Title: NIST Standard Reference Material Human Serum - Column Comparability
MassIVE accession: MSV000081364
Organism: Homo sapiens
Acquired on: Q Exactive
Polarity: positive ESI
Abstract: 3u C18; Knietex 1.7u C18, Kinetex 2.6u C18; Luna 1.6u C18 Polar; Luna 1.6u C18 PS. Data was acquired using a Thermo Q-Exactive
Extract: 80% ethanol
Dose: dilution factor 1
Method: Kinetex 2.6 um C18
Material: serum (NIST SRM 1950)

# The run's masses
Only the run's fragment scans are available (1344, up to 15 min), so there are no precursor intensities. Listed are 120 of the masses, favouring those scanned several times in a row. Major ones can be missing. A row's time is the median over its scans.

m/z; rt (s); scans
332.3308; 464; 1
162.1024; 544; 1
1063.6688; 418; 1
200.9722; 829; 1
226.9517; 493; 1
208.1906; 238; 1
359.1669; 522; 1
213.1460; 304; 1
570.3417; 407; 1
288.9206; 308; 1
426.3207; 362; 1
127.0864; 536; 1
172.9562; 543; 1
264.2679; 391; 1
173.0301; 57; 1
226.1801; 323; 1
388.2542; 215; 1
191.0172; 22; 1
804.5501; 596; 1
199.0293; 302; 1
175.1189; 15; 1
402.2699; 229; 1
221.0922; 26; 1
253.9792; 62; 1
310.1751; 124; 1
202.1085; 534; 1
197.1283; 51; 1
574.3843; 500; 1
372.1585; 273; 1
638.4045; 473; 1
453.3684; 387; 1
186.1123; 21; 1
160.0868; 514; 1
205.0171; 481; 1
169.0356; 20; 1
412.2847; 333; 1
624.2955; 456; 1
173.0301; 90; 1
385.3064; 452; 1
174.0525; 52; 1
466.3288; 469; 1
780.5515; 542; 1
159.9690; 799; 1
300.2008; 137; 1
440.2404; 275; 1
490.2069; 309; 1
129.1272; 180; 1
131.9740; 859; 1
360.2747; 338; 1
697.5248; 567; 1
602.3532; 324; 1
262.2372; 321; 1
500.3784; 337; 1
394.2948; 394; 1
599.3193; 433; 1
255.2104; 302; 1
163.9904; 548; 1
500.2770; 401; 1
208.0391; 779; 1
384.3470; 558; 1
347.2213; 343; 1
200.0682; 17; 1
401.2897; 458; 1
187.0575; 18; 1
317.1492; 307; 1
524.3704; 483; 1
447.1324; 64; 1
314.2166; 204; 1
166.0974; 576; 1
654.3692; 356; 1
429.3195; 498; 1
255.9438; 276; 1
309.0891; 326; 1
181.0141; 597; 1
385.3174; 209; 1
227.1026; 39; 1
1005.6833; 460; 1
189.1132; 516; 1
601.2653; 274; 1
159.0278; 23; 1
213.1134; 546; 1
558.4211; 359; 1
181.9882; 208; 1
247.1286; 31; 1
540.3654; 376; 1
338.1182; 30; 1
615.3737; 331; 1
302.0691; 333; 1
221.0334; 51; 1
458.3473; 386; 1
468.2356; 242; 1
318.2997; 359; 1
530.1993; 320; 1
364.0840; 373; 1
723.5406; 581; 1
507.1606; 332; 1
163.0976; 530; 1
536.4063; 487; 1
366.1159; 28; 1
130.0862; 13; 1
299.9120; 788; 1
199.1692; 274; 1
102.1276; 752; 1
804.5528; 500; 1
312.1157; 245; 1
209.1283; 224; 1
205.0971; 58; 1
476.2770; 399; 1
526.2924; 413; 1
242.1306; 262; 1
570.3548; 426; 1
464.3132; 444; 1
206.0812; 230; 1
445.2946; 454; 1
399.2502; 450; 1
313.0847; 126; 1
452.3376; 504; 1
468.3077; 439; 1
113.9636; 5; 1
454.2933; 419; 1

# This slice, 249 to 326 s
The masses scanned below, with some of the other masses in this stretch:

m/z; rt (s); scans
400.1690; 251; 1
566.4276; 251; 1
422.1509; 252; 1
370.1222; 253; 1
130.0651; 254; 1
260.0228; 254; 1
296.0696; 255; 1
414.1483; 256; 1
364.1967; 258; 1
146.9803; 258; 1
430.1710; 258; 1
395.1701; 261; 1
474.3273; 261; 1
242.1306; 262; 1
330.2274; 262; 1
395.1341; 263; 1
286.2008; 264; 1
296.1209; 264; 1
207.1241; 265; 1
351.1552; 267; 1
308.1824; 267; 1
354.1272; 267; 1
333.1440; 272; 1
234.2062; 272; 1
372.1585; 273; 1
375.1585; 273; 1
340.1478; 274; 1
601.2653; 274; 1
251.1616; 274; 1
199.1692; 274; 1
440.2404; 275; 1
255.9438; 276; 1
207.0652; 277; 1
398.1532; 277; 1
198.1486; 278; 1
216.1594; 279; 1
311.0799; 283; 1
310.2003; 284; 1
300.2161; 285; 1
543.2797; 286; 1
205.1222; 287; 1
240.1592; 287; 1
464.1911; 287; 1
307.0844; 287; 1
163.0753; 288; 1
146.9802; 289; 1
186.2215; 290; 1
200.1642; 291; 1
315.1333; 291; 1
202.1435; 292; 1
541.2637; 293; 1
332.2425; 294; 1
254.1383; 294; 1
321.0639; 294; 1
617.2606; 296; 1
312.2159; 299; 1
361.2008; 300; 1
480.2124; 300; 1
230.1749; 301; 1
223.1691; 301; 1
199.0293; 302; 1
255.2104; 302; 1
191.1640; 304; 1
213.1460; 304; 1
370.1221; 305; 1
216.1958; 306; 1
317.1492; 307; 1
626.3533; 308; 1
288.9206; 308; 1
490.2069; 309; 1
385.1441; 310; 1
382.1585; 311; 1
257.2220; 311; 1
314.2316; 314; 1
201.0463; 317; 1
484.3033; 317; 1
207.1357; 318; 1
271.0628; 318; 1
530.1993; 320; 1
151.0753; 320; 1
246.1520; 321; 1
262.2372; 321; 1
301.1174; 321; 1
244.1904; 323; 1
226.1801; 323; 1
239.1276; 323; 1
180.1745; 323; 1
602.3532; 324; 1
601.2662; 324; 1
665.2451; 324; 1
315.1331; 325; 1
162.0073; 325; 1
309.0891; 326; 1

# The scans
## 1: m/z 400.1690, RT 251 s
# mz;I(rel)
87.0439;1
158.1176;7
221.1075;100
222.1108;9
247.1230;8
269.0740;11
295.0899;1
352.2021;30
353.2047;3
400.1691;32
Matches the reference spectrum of Quetiapine Sulfoxide. Formula C21H25N3O3S, ion [M+H]+, structure [O-][S+]1c2ccccc2N=C(N2CCN(CCOCCO)CC2)c2ccccc21. Regioisomers cannot be ruled out by MS2. Compound class: Organoheterocyclic compounds / Benzothiazepines.
Assigned peaks: 400.1691 C21H26N3O3S+ (precursor) | 352.2021 C21H26N3O2+ (OS lost) | 295.0899 C17H15N2OS+ | 269.0740 C15H13N2OS+ | 247.1230 C17H15N2+ | 221.1075 C15H13N2+ | 158.1176 C8H16NO2+

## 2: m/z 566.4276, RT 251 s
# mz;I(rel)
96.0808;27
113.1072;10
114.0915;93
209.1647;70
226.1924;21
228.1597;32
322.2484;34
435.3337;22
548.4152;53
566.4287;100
Tentatively O=C1CCCCCNC(=O)CCCCCNC(=O)CCCCCNC(=O)CCCCCNC(=O)CCCCCN1 (C30H55N5O5, [M+H]+). (p = 0.58).
Assigned peaks: 566.4287 C30H56N5O5+ (precursor) | 548.4152 C30H54N5O4+ (H2O lost) | 435.3337 C24H43N4O3+ | 322.2484 C18H32N3O2+ | 228.1597 C12H22NO3+ | 209.1647 C12H21N2O+ | 114.0915 C6H12NO+ | 113.1072 C6H13N2+ | 96.0808 C6H10N+
Candidates for C30H55N5O5 [M+H]+, with the chance of each: O=C1CCCCCNC(=O)CCCCCNC(=O)CCCCCNC(=O)CCCCCNC(=O)CCCCCN1, p=58% | other, p=42%

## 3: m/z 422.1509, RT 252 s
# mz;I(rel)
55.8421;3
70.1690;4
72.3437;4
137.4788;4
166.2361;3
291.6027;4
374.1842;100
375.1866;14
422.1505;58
Elutes with scan 1, and the two masses fit one molecule, C21H25N3O3S, as [M+H]+ there and [M+Na]+ here. Quetiapine Sulfoxide, [O-][S+]1c2ccccc2N=C(N2CCN(CCOCCO)CC2)c2ccccc21; C21H25N3O3S, [M+Na]+. No standard was run. (p = 0.92). Likely class: Benzothiazepines. This ion alone may not settle the call.
Assigned peaks: 422.1505 C21H25N3NaO3S+ (precursor) | 374.1842 C21H25N3NaO2+ (OS lost)

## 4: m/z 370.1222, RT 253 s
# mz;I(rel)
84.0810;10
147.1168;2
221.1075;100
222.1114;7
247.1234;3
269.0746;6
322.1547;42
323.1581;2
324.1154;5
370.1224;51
Likely formula C19H19N3O3S ([M+H]+, ion C19H20N3O3S+). (p = 0.98). Likely class: Benzothiazepines.
Assigned peaks: 370.1224 C19H20N3O3S+ (precursor) | 324.1154 C18H18N3OS+ (CH2O2 lost) | 322.1547 C19H20N3O2+ (OS lost) | 269.0746 C15H13N2OS+ | 221.1075 C15H13N2+ | 84.0810 C5H10N+
Candidates for C19H19N3O3S [M+H]+, with the chance of each: O=C(O)CN1CCN(C2=Nc3ccccc3S(=O)c3ccccc32)CC1 (in silico), p=22% | other, p=78%

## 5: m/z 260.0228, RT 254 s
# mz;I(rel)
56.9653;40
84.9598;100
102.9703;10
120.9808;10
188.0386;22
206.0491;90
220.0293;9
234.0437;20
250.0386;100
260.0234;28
Probably not a sample metabolite as such: calcium adduct ion, CaC11H10NO4+. (p = 0.88)

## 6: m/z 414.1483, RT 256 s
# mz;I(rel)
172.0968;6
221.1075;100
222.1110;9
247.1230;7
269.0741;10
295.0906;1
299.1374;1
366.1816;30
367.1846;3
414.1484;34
Likely formula C21H23N3O4S ([M+H]+, ion C21H24N3O4S+). (p = 0.98). Likely class: Benzothiazepines.
Assigned peaks: 414.1484 C21H24N3O4S+ (precursor) | 366.1816 C21H24N3O3+ (OS lost) | 269.0741 C15H13N2OS+ | 247.1230 C17H15N2+ | 221.1075 C15H13N2+ | 172.0968 C8H14NO3+
Candidates for C21H23N3O4S [M+H]+, with the chance of each: O=C(O)COCCN1CCN(C2=Nc3ccccc3S(=O)c3ccccc32)CC1 (in silico), p=20% | other, p=80%

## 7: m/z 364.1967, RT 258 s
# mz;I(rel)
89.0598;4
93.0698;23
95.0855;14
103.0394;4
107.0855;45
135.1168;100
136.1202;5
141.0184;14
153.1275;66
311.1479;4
Level 3: related to the [M+NH4]+ ion of 2-(hydroxymethyl)-6-(6-hydroxy-6-methyl-3-propan-2-ylcyclohex-3-en-1-yl)oxyoxane-3,4,5-triol, CC(C)C1=CCC(C)(O)C(OC2OC(CO)C(O)C(O)C2O)C1, with +O -H2 (+13.9793 Da). Likely C16H26O8, observed as [M+NH4]+. Treat the relationship as a lead only.
Assigned peaks: 153.1275 C10H17O+ | 141.0184 C6H5O4+ | 135.1168 C10H15+ | 107.0855 C8H11+ | 95.0855 C7H11+ | 93.0698 C7H9+

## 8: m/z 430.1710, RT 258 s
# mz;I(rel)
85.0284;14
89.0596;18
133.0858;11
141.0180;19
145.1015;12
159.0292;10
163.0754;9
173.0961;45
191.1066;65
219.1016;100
Likely formula C19H24O10 ([M+NH4]+, ion C19H28NO10+). (p = 0.98).
Assigned peaks: 219.1016 C13H15O3+ | 191.1066 C12H15O2+ | 173.0961 C12H13O+ | 163.0754 C10H11O2+ | 159.0292 C6H7O5+ | 145.1015 C11H13+ | 141.0180 C6H5O4+ | 133.0858 C6H13O3+ | 89.0596 C4H9O2+ | 85.0284 C4H5O2+
Candidates for C19H24O10 [M+NH4]+, with the chance of each: CC(Cc1ccc(C(C)C(=O)OC2OC(C(=O)O)C(O)C(O)C2O)cc1)C(=O)O, p=14% | CC(Cc1ccc(C(C)C(=O)O)cc1)C(=O)OC1OC(C(=O)O)C(O)C(O)C1O (in silico), p=4% | other, p=82%

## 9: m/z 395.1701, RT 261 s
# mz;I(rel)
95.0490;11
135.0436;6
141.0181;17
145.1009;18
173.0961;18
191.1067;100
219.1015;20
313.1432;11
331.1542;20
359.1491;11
Likely formula C20H26O8 ([M+H]+, ion C20H27O8+). (p = 0.94).
Assigned peaks: 359.1491 C20H23O6+ (2 H2O lost) | 331.1542 C19H23O5+ (CH2O2 + H2O lost) | 313.1432 C19H21O4+ | 219.1015 C13H15O3+ | 191.1067 C12H15O2+ | 173.0961 C12H13O+ | 145.1009 C11H13+ | 141.0181 C6H5O4+ | 135.0436 C8H7O2+ | 95.0490 C6H7O+

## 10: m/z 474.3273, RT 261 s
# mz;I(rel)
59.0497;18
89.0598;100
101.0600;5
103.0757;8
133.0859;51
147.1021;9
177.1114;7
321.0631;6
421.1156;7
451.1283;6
Likely formula C21H44O10 ([M+NH4]+, ion C21H48NO10+). (p = 0.97). Likely class: Organooxygen compounds.
Assigned peaks: 177.1114 C8H17O4+ | 147.1021 C7H15O3+ | 133.0859 C6H13O3+ | 103.0757 C5H11O2+ | 101.0600 C5H9O2+ | 89.0598 C4H9O2+ | 59.0497 C3H7O+
Candidates for C21H44O10 [M+NH4]+, with the chance of each: CCOCCOCCOCCOCCOCCOCCOCCOCCOCCOC, p=12% | other, p=88%

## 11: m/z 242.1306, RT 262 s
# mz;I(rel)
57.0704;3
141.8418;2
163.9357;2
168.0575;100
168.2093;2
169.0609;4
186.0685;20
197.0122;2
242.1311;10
threo-Dihydrobupropion, CC(NC(C)(C)C)C(O)c1cccc(Cl)c1; C13H20ClNO, [M+H]+. No standard was run. (p = 0.97). Likely class: Benzene and substituted derivatives.
Assigned peaks: 242.1311 C13H21ClNO+ (precursor) | 186.0685 C9H13ClNO+ from *NC(C)C(O)c1cccc(Cl)c1 | 168.0575 C9H11ClN+ (C4H10O lost)
Candidates for C13H20ClNO [M+H]+, with the chance of each: threo-Dihydrobupropion, CC(NC(C)(C)C)C(O)c1cccc(Cl)c1, p=97% | other, p=3%

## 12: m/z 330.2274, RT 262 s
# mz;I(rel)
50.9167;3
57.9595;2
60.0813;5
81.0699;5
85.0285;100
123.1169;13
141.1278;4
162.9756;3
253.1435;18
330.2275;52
[M+H]+ of CAR 10:1;O, C17H31NO5 (rule-based lipid annotation). Only the carbons, unsaturation and extra oxygens of the chain are known.
Assigned peaks: 330.2275 C17H32NO5+ (precursor) | 253.1435 C14H21O4+ | 141.1278 C9H17O+ | 123.1169 C9H15+ | 85.0285 C4H5O2+ | 81.0699 C6H9+ | 60.0813 C3H10N+

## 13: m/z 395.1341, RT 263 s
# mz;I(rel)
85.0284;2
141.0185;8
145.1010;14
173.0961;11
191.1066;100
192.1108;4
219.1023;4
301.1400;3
Composition C19H23O9+; not identified further. (p = 0.92).
Assigned peaks: 219.1023 C13H15O3+ | 191.1066 C12H15O2+ | 173.0961 C12H13O+ | 145.1010 C11H13+ | 141.0185 C6H5O4+
Candidates for C19H24O10 [M+H-H2O]+, with the chance of each: CC(Cc1ccc(C(C)C(=O)OC2OC(C(=O)O)C(O)C(O)C2O)cc1)C(=O)O, p=30% | other, p=70%

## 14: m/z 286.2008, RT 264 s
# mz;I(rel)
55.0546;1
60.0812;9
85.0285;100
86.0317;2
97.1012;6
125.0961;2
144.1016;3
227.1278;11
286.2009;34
Composition C15H28NO4+; not identified further. (p = 1.00). Likely class: Fatty Acyls.
Assigned peaks: 286.2009 C15H28NO4+ (precursor) | 227.1278 C12H19O4+ (C3H9N lost) | 97.1012 C7H13+ | 85.0285 C4H5O2+ | 60.0812 C3H10N+

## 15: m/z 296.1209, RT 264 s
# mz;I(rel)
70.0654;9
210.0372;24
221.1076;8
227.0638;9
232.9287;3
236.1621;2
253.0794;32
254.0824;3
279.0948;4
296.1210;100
C17H17N3S, [M+H]+, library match (level 2). SMILES c1ccc2c(c1)N=C(N1CCNCC1)c1ccccc1S2 Stereochemistry is not determined. Belongs to Benzothiazepines.
Assigned peaks: 296.1210 C17H18N3S+ (precursor) | 279.0948 C17H15N2S+ (NH3 lost) | 253.0794 C15H13N2S+ (C2H5N lost) | 227.0638 C13H11N2S+ (C4H7N lost) | 221.1076 C15H13N2+ (C2H5NS lost) | 210.0372 C13H8NS+ from *C1=Nc2ccccc2Sc2ccccc21 | 70.0654 C4H8N+

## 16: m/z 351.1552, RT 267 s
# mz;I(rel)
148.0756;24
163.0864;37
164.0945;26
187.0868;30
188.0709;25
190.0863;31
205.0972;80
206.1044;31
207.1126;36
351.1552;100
Tentative composition C17H23N2O6+. This ion alone may not settle the call. (p = 0.66).
Assigned peaks: 351.1552 C17H23N2O6+ (precursor) | 207.1126 C11H15N2O2+ | 206.1044 C11H14N2O2+• | 205.0972 C11H13N2O2+ | 190.0863 C11H12NO2+ | 188.0709 C11H10NO2+ | 187.0868 C11H11N2O+ | 164.0945 C9H12N2O+• | 163.0864 C9H11N2O+ | 148.0756 C9H10NO+

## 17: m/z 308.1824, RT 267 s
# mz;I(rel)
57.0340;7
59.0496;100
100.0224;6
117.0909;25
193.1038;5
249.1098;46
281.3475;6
Composition C15H27NNaO4+; not identified further. (p = 0.96). Likely class: Fatty Acyls. This ion alone may not settle the call.
Assigned peaks: 249.1098 C12H18NaO4+ (C3H9N lost) | 117.0909 C6H13O2+ | 59.0496 C3H7O+ | 57.0340 C3H5O+

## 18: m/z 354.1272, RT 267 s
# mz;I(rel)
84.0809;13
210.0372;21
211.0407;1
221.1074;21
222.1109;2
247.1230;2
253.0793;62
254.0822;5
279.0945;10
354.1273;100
Likely formula C19H19N3O2S ([M+H]+, ion C19H20N3O2S+). (p = 0.99). Likely class: Benzothiazepines.
Assigned peaks: 354.1273 C19H20N3O2S+ (precursor) | 279.0945 C17H15N2S+ (C2H5NO2 lost) | 253.0793 C15H13N2S+ | 221.1074 C15H13N2+ | 210.0372 C13H8NS+ | 84.0809 C5H10N+
Candidates for C19H19N3O2S [M+H]+, with the chance of each: O=C(O)CN1CCN(C2=Nc3ccccc3Sc3ccccc32)CC1 (in silico), p=20% | other, p=80%

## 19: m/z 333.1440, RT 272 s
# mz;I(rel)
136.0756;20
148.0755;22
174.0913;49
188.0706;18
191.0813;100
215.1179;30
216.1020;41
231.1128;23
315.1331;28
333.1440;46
Likely formula C17H20N2O5 ([M+H]+, ion C17H21N2O5+). (p = 0.87).
Assigned peaks: 333.1440 C17H21N2O5+ (precursor) | 315.1331 C17H19N2O4+ (H2O lost) | 231.1128 C13H15N2O2+ | 216.1020 C13H14NO2+ | 215.1179 C13H15N2O+ | 191.0813 C10H11N2O2+ | 188.0706 C11H10NO2+ | 174.0913 C11H12NO+ | 148.0755 C9H10NO+ | 136.0756 C8H10NO+

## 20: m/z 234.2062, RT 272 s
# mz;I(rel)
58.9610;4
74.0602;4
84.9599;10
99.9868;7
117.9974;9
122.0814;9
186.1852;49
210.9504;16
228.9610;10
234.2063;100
Tentative composition C12H28NO3+. This spectrum alone may not be enough to confirm it. (p = 0.84).
Assigned peaks: 234.2063 C12H28NO3+ (precursor) | 186.1852 C11H24NO+ (CH4O2 lost) | 122.0814 C4H12NO3+ | 74.0602 C3H8NO+
Candidates for C12H27NO3 [M+H]+, with the chance of each: N,N-bis(2-hydroxyethyl)octan-1-amine oxide, CCCCCCCC[N+]([O-])(CCO)CCO, p=38% | other, p=62%

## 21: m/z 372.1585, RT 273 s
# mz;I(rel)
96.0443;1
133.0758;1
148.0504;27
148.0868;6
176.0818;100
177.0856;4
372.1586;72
Trazodone, O=c1n(CCCN2CCN(c3cccc(Cl)c3)CC2)nc2ccccn12; C19H22ClN5O, [M+H]+. No standard was run. (p = 1.00). Likely class: Diazinanes.
Assigned peaks: 372.1586 C19H23ClN5O+ (precursor) | 176.0818 C9H10N3O+ from *CCCn1nc2ccccn2c1=O | 148.0868 C8H10N3+ | 148.0504 C7H6N3O+ from *Cn1nc2ccccn2c1=O
Candidates for C19H22ClN5O [M+H]+, with the chance of each: Trazodone, O=c1n(CCCN2CCN(c3cccc(Cl)c3)CC2)nc2ccccn12, p=100% | other, p=0%

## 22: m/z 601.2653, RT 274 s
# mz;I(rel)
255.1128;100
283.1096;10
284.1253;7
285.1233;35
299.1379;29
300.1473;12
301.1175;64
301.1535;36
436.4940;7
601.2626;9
Likely formula C33H36N4O7 ([M+H]+, ion C33H37N4O7+). (p = 0.96). Likely class: Tetrapyrroles and derivatives.
Assigned peaks: 601.2626 C33H37N4O7+ (precursor) | 301.1535 C17H21N2O3+ | 301.1175 C16H17N2O4+ | 300.1473 C17H20N2O3+• | 299.1379 C17H19N2O3+ | 285.1233 C16H17N2O3+ | 255.1128 C15H15N2O2+

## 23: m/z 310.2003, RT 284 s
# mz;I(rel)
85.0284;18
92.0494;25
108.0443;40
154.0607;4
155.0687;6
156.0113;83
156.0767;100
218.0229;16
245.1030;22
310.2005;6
Tentative composition C17H28NO4+. A better scan would help confirm this.

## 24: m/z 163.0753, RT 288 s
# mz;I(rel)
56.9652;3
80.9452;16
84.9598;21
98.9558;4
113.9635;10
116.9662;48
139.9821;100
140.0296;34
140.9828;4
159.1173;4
Composition C10H11O2+; not identified further. Possibly formed in the source. Some main peaks are unassigned, so the spectrum may be mixed.

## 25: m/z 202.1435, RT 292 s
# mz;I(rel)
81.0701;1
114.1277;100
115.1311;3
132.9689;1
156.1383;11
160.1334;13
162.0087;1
[M+H]+ of C10H19NO3, probably N-Acetylaminooctanoic acid, CCCCCCC(NC(C)=O)C(=O)O. (p = 0.73). Likely class: Carboxylic acids and derivatives.
Assigned peaks: 160.1334 C8H18NO2+ (C2H2O lost) | 156.1383 C9H18NO+ (CH2O2 lost) | 114.1277 C7H16N+ (C3H4O3 lost)
Candidates for C10H19NO3 [M+H]+, with the chance of each: N-Acetylaminooctanoic acid, CCCCCCC(NC(C)=O)C(=O)O, p=73% | other, p=27%

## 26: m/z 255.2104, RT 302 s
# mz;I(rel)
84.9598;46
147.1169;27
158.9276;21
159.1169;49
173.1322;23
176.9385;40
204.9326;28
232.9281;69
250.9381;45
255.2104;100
Composition C19H27+; not identified further. A better scan would help confirm this. Some main peaks are unassigned, so the spectrum may be mixed.

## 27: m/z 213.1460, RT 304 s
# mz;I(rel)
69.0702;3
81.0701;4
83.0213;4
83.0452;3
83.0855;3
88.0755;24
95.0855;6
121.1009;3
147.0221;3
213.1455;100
Composition C10H22NaO3+; not identified further. This ion alone may not settle the call.

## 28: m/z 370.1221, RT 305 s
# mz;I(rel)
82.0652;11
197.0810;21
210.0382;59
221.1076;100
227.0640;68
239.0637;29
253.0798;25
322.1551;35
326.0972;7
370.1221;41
Likely formula C19H19N3O3S ([M+H]+, ion C19H20N3O3S+). (p = 0.90). Likely class: Benzothiazepines.
Assigned peaks: 370.1221 C19H20N3O3S+ (precursor) | 322.1551 C19H20N3O2+ (OS lost) | 253.0798 C15H13N2S+ | 239.0637 C14H11N2S+ | 227.0640 C13H11N2S+ | 221.1076 C15H13N2+ | 82.0652 C5H8N+
Candidates for C19H19N3O3S [M+H]+, with the chance of each: O=C(O)C[N+]1([O-])CCN(C2=Nc3ccccc3Sc3ccccc32)CC1 (in silico), p=19% | other, p=81%

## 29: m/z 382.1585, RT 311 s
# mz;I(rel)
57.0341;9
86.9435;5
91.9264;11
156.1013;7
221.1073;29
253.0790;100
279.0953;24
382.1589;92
Likely formula C21H23N3O2S ([M+H]+, ion C21H24N3O2S+). (p = 0.97). Likely class: Benzothiazepines.
Assigned peaks: 382.1589 C21H24N3O2S+ (precursor) | 279.0953 C17H15N2S+ | 253.0790 C15H13N2S+ | 221.1073 C15H13N2+ | 156.1013 C8H14NO2+ | 57.0341 C3H5O+

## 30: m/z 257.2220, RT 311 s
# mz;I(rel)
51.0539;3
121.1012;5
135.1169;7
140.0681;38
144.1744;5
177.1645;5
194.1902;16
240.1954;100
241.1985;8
Tentative composition C14H29N2O2+. (p = 0.78).
Assigned peaks: 240.1954 C14H26NO2+ (NH3 lost) | 194.1902 C13H24N+ (CH5NO2 lost) | 177.1645 C13H21+ | 144.1744 C9H22N+ | 135.1169 C10H15+ | 121.1012 C9H13+

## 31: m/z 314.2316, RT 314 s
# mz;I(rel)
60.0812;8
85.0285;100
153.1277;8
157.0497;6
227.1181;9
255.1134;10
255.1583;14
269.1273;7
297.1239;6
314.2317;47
Fragments are those of a acylcarnitine. Mass fits CAR 10:1, C17H31NO4, as [M+H]+.
Assigned peaks: 314.2317 C17H32NO4+ (precursor) | 255.1583 C14H23O4+ (C3H9N lost) | 157.0497 C7H9O4+ | 153.1277 C10H17O+ | 85.0285 C4H5O2+ | 60.0812 C3H10N+

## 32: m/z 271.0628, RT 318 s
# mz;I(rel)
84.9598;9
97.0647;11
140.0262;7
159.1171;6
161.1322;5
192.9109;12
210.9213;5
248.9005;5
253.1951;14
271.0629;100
By mass alone: 97.0647 C6H9O+.

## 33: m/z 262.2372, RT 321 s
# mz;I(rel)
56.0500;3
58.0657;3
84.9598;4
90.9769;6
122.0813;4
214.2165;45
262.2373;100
Composition C14H32NO3+; not identified further. (p = 0.94). Likely class: Organonitrogen compounds.
Assigned peaks: 262.2373 C14H32NO3+ (precursor) | 214.2165 C13H28NO+ (CH4O2 lost) | 122.0813 C4H12NO3+ | 58.0657 C3H8N+ | 56.0500 C3H6N+
Candidates for C14H32NO3 [M]+, with the chance of each: CCCCCCCCCC[N+](O)(CCO)CCO (in silico), p=15% | other, p=85%

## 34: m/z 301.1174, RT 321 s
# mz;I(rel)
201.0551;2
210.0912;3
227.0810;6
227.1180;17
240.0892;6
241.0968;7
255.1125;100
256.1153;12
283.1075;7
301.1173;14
Likely formula C16H16N2O4 ([M+H]+, ion C16H17N2O4+). (p = 0.84).
Assigned peaks: 301.1173 C16H17N2O4+ (precursor) | 283.1075 C16H15N2O3+ (H2O lost) | 255.1125 C15H15N2O2+ (CH2O2 lost) | 241.0968 C14H13N2O2+ (C2H4O2 lost) | 227.1180 C14H15N2O+ (C2H2O3 lost) | 227.0810 C13H11N2O2+ (C3H6O2 lost)
Candidates for C16H16N2O4 [M+H]+, with the chance of each: C=CC1=C(C)C(=CC2=C(C)C(=CCC(=O)O)C(=O)N2)NC1=O (in silico), p=5% | C=CC1=C(C)C(=O)NC1=CC1=C(C)C(=CCC(=O)O)C(=O)N1 (in silico), p=5% | other, p=90%

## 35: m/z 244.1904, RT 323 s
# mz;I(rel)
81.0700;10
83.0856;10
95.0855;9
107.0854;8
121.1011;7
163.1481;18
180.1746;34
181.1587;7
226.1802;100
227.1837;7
Likely formula C13H25NO3 ([M+H]+, ion C13H26NO3+). (p = 0.99). Likely class: Fatty Acyls.
Assigned peaks: 226.1802 C13H24NO2+ (H2O lost) | 181.1587 C12H21O+ (CH5NO2 lost) | 180.1746 C12H22N+ (CH2O2 + H2O lost) | 163.1481 C12H19+ | 121.1011 C9H13+ | 107.0854 C8H11+ | 95.0855 C7H11+ | 83.0856 C6H11+ | 81.0700 C6H9+
Candidates for C13H25NO3 [M+H]+, with the chance of each: 13-amino-13-oxotridecanoic acid, NC(=O)CCCCCCCCCCCC(=O)O (in silico), p=21% | other, p=79%

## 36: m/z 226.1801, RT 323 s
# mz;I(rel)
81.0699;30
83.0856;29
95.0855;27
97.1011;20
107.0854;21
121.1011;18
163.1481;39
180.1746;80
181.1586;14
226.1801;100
Comes out with scan 35, and together they fit one molecule, C13H25NO3, as [M+H]+ there and [M+H-H2O]+ here. That would make the ion C13H24NO2+.
Assigned peaks: 226.1801 C13H24NO2+ (precursor) | 181.1586 C12H21O+ (CH3NO lost) | 180.1746 C12H22N+ (CH2O2 lost) | 163.1481 C12H19+ (CH5NO2 lost) | 121.1011 C9H13+ | 107.0854 C8H11+ | 97.1011 C7H13+ | 95.0855 C7H11+ | 83.0856 C6H11+ | 81.0699 C6H9+

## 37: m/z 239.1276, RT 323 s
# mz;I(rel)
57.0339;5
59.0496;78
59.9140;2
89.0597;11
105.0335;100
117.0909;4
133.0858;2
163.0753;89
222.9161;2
Likely formula C13H18O4 ([M+H]+, ion C13H19O4+). (p = 0.98).
Assigned peaks: 163.0753 C10H11O2+ (C3H8O2 lost) | 117.0909 C6H13O2+ | 105.0335 C7H5O+ | 89.0597 C4H9O2+ | 59.0496 C3H7O+ | 57.0339 C3H5O+
Candidates for C13H18O4 [M+H]+, with the chance of each: 2-[2-(2-methoxyethoxy)ethoxy]-1-phenylethanone, COCCOCCOCC(=O)c1ccccc1, p=14% | 1-(2-hydroxypropoxy)propan-2-yl benzoate, CC(O)COCC(C)OC(=O)c1ccccc1, p=9% | other, p=77%

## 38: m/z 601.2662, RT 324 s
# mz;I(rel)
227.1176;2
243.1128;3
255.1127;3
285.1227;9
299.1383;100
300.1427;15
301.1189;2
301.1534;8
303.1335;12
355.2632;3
Composition C33H37N4O7+; not identified further. (p = 0.95). Likely class: Tetrapyrroles and derivatives.
Assigned peaks: 303.1335 C16H19N2O4+ | 301.1534 C17H21N2O3+ | 299.1383 C17H19N2O3+ | 285.1227 C16H17N2O3+

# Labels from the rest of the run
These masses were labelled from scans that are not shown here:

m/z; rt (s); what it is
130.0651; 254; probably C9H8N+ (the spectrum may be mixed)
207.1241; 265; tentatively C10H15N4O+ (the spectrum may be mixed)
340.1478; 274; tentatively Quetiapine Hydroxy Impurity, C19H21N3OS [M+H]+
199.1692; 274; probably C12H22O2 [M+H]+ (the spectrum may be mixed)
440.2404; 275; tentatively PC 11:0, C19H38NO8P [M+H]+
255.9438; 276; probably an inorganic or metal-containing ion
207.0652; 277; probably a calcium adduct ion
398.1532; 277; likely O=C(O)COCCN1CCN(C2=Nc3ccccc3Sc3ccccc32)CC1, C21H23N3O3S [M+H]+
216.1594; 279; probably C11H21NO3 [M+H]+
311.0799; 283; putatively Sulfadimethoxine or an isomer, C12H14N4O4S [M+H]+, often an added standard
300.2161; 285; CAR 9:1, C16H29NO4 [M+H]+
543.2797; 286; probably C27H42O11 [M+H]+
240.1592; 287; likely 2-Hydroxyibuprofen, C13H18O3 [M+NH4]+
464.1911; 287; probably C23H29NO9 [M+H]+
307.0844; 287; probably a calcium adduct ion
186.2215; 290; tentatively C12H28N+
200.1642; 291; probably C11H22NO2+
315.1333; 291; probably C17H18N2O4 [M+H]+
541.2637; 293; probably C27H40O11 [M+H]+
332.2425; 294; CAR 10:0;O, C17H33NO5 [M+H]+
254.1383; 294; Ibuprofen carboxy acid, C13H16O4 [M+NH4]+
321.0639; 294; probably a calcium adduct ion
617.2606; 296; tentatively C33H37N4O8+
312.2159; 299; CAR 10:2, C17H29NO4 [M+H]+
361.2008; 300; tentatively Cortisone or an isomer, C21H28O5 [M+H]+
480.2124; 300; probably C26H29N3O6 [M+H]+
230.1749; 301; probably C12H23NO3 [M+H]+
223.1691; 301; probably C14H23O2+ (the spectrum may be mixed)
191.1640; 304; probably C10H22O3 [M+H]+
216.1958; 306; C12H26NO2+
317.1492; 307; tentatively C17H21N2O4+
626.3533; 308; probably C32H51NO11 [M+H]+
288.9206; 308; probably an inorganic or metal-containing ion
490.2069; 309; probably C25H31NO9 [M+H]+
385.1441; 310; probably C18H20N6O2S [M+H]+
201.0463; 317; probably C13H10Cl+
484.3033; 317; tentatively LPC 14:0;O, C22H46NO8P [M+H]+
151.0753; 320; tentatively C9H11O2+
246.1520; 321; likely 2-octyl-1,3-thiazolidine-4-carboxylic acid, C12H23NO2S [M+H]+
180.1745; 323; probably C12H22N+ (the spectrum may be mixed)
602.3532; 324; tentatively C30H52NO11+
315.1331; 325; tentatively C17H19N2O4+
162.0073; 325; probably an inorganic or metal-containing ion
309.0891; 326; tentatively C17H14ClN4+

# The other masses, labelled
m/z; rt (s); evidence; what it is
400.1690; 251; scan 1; putatively Quetiapine Sulfoxide, C21H25N3O3S [M+H]+
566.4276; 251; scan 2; tentatively O=C1CCCCCNC(=O)CCCCCNC(=O)CCCCCNC(=O)CCCCCNC(=O)CCCCCN1, C30H55N5O5 [M+H]+, usually a lab contaminant
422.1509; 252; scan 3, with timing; probably [M+Na]+ of the molecule that gives 400.1690 (putatively Quetiapine Sulfoxide)
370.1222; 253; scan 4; probably C19H19N3O3S [M+H]+
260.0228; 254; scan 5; probably a calcium adduct ion
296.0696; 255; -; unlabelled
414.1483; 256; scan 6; probably C21H23N3O4S [M+H]+
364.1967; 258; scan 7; probably C16H26O8 [M+NH4]+
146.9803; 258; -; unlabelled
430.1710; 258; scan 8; probably C19H24O10 [M+NH4]+
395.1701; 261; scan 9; probably C20H26O8 [M+H]+
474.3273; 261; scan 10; probably C21H44O10 [M+NH4]+
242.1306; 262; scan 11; threo-Dihydrobupropion, C13H20ClNO [M+H]+
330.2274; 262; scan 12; CAR 10:1;O, C17H31NO5 [M+H]+
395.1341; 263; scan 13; C19H23O9+
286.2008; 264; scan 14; C15H28NO4+
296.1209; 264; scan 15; putatively c1ccc2c(c1)N=C(N1CCNCC1)c1ccccc1S2, C17H17N3S [M+H]+
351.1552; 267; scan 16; tentatively C17H23N2O6+
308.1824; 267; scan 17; probably C15H27NNaO4+
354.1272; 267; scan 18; probably C19H19N3O2S [M+H]+
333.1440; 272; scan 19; probably C17H20N2O5 [M+H]+
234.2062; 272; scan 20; tentatively C12H28NO3+
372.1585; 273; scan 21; Trazodone, C19H22ClN5O [M+H]+
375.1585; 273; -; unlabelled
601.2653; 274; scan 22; probably C33H36N4O7 [M+H]+
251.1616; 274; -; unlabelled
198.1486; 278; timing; probably [M+H-H2O]+ of the molecule that gives 216.1594 (C11H21NO3)
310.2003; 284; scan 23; tentatively C17H28NO4+
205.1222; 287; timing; probably [M+H-H2O]+ of the molecule that gives 240.1592 (likely 2-Hydroxyibuprofen)
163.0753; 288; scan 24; probably C10H11O2+ (the spectrum may be mixed)
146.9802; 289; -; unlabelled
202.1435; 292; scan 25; likely N-Acetylaminooctanoic acid, C10H19NO3 [M+H]+
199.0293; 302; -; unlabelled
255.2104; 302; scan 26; probably C19H27+ (the spectrum may be mixed)
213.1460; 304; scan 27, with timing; probably [M+Na]+ of the molecule that gives 191.1640 (C10H22O3)
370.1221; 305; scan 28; probably C19H19N3O3S [M+H]+
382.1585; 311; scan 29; probably C21H23N3O2S [M+H]+
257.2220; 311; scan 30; tentatively C14H29N2O2+
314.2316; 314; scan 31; CAR 10:1, C17H31NO4 [M+H]+
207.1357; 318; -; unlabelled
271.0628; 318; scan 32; unlabelled
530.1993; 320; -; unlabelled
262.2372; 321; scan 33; C14H32NO3+
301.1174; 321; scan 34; probably C16H16N2O4 [M+H]+
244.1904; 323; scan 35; probably C13H25NO3 [M+H]+
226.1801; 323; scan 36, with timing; probably [M+H-H2O]+ of the molecule that gives 244.1904 (C13H25NO3)
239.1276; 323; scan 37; probably C13H18O4 [M+H]+
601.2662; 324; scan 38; C33H37N4O7+
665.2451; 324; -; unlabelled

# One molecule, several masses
- At 251 s, 2 masses probably come from one molecule, putatively Quetiapine Sulfoxide (C21H25N3O3S): 400.1690 [M+H]+ and 422.1509 [M+Na]+.
- At 279 s, 2 masses probably come from one molecule, C11H21NO3: 216.1594 [M+H]+ and 198.1486 [M+H-H2O]+.
- At 287 s, 2 masses probably come from one molecule, likely 2-Hydroxyibuprofen (C13H18O3): 240.1592 [M+NH4]+ and 205.1222 [M+H-H2O]+.
- At 304 s, 2 masses probably come from one molecule, C10H22O3: 191.1640 [M+H]+ and 213.1460 [M+Na]+.
- At 323 s, 2 masses probably come from one molecule, C13H25NO3: 244.1904 [M+H]+ and 226.1801 [M+H-H2O]+.